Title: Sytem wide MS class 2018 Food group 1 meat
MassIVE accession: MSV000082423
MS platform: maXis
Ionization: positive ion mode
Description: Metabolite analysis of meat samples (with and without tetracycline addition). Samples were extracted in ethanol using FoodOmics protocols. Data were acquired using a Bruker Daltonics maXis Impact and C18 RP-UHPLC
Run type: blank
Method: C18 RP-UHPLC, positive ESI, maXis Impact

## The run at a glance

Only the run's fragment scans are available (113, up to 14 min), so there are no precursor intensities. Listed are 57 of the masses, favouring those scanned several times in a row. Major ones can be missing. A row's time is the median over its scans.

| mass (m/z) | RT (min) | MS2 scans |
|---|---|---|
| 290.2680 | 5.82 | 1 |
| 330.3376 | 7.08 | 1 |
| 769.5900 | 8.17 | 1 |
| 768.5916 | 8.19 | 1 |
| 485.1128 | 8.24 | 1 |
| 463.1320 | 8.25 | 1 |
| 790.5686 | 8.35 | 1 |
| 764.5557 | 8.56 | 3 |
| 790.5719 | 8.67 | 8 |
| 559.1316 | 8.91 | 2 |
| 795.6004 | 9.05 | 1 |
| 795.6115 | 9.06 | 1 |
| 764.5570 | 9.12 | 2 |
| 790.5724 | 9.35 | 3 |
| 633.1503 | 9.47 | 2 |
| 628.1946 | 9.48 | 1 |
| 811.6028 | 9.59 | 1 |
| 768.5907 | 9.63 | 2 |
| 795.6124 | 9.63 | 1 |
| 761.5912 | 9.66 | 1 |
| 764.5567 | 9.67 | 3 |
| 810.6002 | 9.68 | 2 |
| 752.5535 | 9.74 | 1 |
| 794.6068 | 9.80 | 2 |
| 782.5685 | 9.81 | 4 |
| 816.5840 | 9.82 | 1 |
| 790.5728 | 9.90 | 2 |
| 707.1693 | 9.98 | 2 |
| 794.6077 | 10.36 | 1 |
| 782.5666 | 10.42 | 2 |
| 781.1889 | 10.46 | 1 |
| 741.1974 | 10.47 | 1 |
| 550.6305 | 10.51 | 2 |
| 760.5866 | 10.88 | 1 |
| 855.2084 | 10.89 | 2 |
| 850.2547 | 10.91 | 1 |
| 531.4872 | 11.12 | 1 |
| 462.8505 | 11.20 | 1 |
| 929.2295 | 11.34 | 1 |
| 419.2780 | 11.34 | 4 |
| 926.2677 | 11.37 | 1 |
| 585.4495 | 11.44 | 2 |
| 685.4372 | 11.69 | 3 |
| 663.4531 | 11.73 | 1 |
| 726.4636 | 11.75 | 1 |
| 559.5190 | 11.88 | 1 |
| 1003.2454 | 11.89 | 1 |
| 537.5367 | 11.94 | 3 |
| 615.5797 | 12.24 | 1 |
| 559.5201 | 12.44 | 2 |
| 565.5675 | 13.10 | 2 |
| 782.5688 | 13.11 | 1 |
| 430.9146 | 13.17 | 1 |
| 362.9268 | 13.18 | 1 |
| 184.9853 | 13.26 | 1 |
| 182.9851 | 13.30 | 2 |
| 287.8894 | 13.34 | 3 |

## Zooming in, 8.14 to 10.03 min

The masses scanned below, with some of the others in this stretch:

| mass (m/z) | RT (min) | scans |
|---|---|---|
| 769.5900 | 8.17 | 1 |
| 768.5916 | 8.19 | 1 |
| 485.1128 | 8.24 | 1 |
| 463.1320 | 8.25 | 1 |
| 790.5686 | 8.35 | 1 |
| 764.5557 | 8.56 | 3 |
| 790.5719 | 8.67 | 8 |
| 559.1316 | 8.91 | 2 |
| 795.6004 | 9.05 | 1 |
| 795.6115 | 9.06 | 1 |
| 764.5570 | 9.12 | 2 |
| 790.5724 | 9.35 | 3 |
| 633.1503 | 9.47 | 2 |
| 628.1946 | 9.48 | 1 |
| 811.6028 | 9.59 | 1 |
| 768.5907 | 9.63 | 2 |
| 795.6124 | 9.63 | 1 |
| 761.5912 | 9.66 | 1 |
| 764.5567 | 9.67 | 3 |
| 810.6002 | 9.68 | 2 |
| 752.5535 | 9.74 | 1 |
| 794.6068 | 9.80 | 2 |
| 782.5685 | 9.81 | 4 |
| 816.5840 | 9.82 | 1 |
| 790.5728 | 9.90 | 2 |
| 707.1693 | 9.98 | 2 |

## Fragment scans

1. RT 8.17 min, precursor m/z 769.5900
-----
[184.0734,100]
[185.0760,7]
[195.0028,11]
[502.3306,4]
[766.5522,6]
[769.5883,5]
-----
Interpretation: A weak lead: PC O-36:4, C44H82NO7P, [M+H]+. What was isolated is the M+1 isotope of that ion. Estimated probability 0.68.

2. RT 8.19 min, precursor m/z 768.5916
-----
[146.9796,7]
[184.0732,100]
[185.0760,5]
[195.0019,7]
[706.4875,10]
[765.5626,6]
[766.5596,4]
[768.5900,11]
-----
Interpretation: Ion formula probably C44H83NO7P+. Another ion of the same compound would help confirm this. Estimated probability 0.70.

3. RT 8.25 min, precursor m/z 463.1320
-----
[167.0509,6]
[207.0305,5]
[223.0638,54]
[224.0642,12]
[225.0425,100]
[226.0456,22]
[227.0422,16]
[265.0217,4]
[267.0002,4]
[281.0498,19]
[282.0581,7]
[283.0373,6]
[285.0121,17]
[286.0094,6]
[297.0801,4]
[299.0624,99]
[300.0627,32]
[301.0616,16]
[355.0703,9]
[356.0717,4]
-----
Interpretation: No confident formula. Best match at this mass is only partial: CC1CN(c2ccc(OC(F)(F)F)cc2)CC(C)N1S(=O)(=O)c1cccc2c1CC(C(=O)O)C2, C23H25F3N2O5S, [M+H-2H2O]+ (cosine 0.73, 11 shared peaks).

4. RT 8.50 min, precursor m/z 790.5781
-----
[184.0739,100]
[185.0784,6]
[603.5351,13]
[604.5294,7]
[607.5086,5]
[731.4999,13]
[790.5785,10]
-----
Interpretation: Ion formula probably C44H82NNaO7P+. Estimated probability 0.74. Likely class: Glycerophospholipids.
Annotated peaks:
- 731.4999: C41H73NaO7P+ (loss of C3H9N)
- 790.5785: C44H82NNaO7P+ precursor

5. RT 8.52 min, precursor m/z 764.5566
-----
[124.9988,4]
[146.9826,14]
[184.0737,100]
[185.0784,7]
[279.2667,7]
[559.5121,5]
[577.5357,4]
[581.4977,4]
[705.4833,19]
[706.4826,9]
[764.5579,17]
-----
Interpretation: Ion formula probably C42H80NNaO7P+. Estimated probability 0.64.
Annotated peaks:
- 577.5357: C41H69O+
- 705.4833: C39H71NaO7P+ (loss of C3H9N)
- 706.4826: C38H70NNaO7P+ (loss of C4H10)
- 764.5579: C42H80NNaO7P+ precursor

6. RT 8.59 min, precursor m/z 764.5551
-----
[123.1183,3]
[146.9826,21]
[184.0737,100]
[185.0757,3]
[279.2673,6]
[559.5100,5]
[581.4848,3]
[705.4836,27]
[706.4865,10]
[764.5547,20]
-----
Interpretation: Ion formula probably C42H80NNaO7P+. Estimated probability 0.64.
Annotated peaks:
- 559.5100: C37H67O3+
- 705.4836: C39H71NaO7P+ (loss of C3H9N)
- 764.5547: C42H80NNaO7P+ precursor

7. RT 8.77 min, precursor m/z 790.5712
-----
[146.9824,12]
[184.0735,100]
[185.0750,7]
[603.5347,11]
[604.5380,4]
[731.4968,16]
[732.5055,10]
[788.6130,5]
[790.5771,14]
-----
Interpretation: Ion formula probably C44H82NNaO7P+. Estimated probability 0.74. Likely class: Glycerophospholipids.
Annotated peaks:
- 731.4968: C41H73NaO7P+ (loss of C3H9N)
- 790.5771: C44H82NNaO7P+ precursor

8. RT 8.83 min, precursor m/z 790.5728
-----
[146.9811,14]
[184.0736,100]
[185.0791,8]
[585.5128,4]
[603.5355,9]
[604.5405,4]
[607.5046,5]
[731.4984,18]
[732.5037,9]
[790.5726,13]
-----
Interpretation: Ion formula probably C44H82NNaO7P+. Estimated probability 0.74. Likely class: Glycerophospholipids.
Annotated peaks:
- 731.4984: C41H73NaO7P+ (loss of C3H9N)
- 790.5726: C44H82NNaO7P+ precursor

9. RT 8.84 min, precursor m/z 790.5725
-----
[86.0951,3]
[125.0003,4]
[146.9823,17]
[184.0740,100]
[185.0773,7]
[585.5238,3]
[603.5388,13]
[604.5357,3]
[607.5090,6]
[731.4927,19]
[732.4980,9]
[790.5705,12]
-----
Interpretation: Ion formula probably C44H82NNaO7P+. Estimated probability 0.74. Likely class: Glycerophospholipids.

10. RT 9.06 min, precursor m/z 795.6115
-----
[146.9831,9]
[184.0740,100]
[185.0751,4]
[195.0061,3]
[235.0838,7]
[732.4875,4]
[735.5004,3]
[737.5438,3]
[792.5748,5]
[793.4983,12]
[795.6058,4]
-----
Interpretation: Likely the lipid PC O-38:5 (C46H84NO7P, [M+H]+). What was isolated is the M+1 isotope of that ion. Estimated probability 0.80.

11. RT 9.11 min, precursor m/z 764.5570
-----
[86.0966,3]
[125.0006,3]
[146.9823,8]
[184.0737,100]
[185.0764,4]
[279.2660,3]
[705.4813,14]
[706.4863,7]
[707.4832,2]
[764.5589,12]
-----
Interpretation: Ion formula probably C42H80NNaO7P+. Estimated probability 0.64.
Annotated peaks:
- 705.4813: C39H71NaO7P+ (loss of C3H9N)
- 764.5589: C42H80NNaO7P+ precursor

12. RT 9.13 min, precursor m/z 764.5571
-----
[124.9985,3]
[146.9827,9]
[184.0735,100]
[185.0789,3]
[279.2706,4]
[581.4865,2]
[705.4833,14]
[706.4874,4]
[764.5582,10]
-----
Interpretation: Ion formula probably C42H80NNaO7P+. Estimated probability 0.64.
Annotated peaks:
- 705.4833: C39H71NaO7P+ (loss of C3H9N)
- 764.5582: C42H80NNaO7P+ precursor

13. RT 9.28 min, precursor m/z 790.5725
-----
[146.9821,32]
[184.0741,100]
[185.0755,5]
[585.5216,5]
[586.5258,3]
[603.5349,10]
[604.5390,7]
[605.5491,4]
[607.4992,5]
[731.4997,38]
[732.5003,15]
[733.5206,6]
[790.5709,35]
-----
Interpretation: Ion formula probably C44H82NNaO7P+. Estimated probability 0.74. Likely class: Glycerophospholipids.
Annotated peaks:
- 731.4997: C41H73NaO7P+ (loss of C3H9N)
- 790.5709: C44H82NNaO7P+ precursor

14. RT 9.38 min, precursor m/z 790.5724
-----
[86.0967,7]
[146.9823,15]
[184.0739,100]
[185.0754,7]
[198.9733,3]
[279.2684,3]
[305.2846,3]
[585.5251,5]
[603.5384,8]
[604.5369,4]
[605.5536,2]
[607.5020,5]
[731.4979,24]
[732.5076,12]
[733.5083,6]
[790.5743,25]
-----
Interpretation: Ion formula probably C44H82NNaO7P+. Estimated probability 0.74. Likely class: Glycerophospholipids.
Annotated peaks:
- 86.0967: C5H12N+
- 731.4979: C41H73NaO7P+ (loss of C3H9N)
- 732.5076: C41H74NaO7P+•
- 790.5743: C44H82NNaO7P+ precursor

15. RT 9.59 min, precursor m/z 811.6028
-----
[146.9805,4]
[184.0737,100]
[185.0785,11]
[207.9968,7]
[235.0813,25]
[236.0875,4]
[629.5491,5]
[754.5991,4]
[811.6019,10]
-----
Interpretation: Likely the lipid PC 38:4 (C46H84NO8P, [M+H]+). What was isolated is the M+1 isotope of that ion. Estimated probability 0.80.

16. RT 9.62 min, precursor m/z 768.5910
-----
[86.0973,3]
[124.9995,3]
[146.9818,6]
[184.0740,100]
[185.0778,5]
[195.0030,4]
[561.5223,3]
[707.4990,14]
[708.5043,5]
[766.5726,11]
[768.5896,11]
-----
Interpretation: Ion formula probably C44H83NO7P+. Another ion of the same compound would help confirm this. Estimated probability 0.56.

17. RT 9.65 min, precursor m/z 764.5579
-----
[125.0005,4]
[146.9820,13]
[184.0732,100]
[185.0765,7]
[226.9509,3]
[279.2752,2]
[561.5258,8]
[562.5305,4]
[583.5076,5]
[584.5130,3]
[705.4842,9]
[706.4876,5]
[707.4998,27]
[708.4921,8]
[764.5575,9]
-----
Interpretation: Ion formula probably C42H80NNaO7P+. Estimated probability 0.64.
Annotated peaks:
- 561.5258: C37H69O3+
- 705.4842: C39H71NaO7P+ (loss of C3H9N)
- 707.4998: C39H73NaO7P+ (loss of C3H7N)
- 708.4921: C38H72NNaO7P+ (loss of C4H8)
- 764.5575: C42H80NNaO7P+ precursor

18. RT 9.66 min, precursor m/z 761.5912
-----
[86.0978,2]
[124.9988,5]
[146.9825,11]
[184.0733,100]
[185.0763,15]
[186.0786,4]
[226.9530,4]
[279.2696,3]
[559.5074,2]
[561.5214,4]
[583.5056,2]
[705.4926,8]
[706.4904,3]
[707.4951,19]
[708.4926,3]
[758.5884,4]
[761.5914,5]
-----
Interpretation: [M+H]+ of PC 34:1, C42H82NO8P. What was isolated is the M+1 isotope of that ion. Estimated probability 0.93.

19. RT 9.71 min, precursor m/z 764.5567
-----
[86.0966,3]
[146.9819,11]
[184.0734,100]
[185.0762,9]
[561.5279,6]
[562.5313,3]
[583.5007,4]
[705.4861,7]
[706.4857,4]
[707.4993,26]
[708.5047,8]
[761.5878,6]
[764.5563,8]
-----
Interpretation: Ion formula probably C42H80NNaO7P+. Estimated probability 0.64.
Annotated peaks:
- 705.4861: C39H71NaO7P+ (loss of C3H9N)
- 707.4993: C39H73NaO7P+ (loss of C3H7N)
- 764.5563: C42H80NNaO7P+ precursor

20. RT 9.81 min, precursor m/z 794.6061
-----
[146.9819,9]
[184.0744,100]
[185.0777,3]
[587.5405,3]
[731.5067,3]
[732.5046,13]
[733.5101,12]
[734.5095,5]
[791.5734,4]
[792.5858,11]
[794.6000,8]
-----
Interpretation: Ion formula probably C46H85NO7P+. Estimated probability 0.63. Likely class: Glycerophospholipids.

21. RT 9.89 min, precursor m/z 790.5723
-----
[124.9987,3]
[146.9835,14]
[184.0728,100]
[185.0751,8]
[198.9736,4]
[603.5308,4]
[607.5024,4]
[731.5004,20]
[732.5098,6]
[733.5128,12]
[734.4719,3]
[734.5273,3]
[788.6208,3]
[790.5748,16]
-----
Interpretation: Ion formula probably C44H82NNaO7P+. Estimated probability 0.74. Likely class: Glycerophospholipids.
Annotated peaks:
- 603.5308: C37H72NaO4+
- 731.5004: C41H73NaO7P+ (loss of C3H9N)
- 733.5128: C41H75NaO7P+ (loss of C3H7N)
- 790.5748: C44H82NNaO7P+ precursor

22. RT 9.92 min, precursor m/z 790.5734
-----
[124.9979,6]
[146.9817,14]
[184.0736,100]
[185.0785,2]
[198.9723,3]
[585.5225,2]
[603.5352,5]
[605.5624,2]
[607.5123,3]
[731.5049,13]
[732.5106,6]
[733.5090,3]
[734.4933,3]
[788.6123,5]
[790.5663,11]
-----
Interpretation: Ion formula probably C44H82NNaO7P+. Estimated probability 0.74. Likely class: Glycerophospholipids.

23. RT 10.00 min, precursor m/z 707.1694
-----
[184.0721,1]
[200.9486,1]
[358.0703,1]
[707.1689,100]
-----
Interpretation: Reads as siloxane background ion. A better scan would help confirm this. Estimated probability 0.93.

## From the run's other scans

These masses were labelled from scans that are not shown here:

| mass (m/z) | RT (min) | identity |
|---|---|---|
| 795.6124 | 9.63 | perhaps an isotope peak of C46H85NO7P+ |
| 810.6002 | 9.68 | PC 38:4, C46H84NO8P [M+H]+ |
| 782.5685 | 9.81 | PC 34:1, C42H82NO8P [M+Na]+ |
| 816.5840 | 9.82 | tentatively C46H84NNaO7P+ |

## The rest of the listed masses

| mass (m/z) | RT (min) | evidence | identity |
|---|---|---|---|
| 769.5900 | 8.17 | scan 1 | perhaps an isotope peak of C44H83NO7P+ |
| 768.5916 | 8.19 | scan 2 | tentatively C44H83NO7P+ |
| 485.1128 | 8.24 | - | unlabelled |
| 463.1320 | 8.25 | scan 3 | unlabelled |
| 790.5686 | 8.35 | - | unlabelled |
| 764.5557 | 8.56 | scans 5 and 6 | tentatively C42H80NNaO7P+ |
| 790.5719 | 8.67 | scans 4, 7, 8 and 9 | tentatively C44H82NNaO7P+ |
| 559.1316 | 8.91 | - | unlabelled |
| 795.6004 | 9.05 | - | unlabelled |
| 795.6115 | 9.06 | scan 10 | perhaps an isotope peak of C46H85NO7P+ |
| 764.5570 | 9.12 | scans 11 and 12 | tentatively C42H80NNaO7P+ |
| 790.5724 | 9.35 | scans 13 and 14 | tentatively C44H82NNaO7P+ |
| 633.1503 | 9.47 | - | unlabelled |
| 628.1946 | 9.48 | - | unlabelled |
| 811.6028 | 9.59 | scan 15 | perhaps an isotope peak of C46H85NO8P+ |
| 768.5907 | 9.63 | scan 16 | tentatively C44H83NO7P+ |
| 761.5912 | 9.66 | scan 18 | perhaps an isotope peak of C42H83NO8P+ |
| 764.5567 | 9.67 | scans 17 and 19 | tentatively C42H80NNaO7P+ |
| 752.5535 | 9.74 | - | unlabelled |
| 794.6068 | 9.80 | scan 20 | tentatively C46H85NO7P+ |
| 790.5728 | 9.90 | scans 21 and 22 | tentatively C44H82NNaO7P+ |
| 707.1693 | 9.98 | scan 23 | probably a siloxane background ion |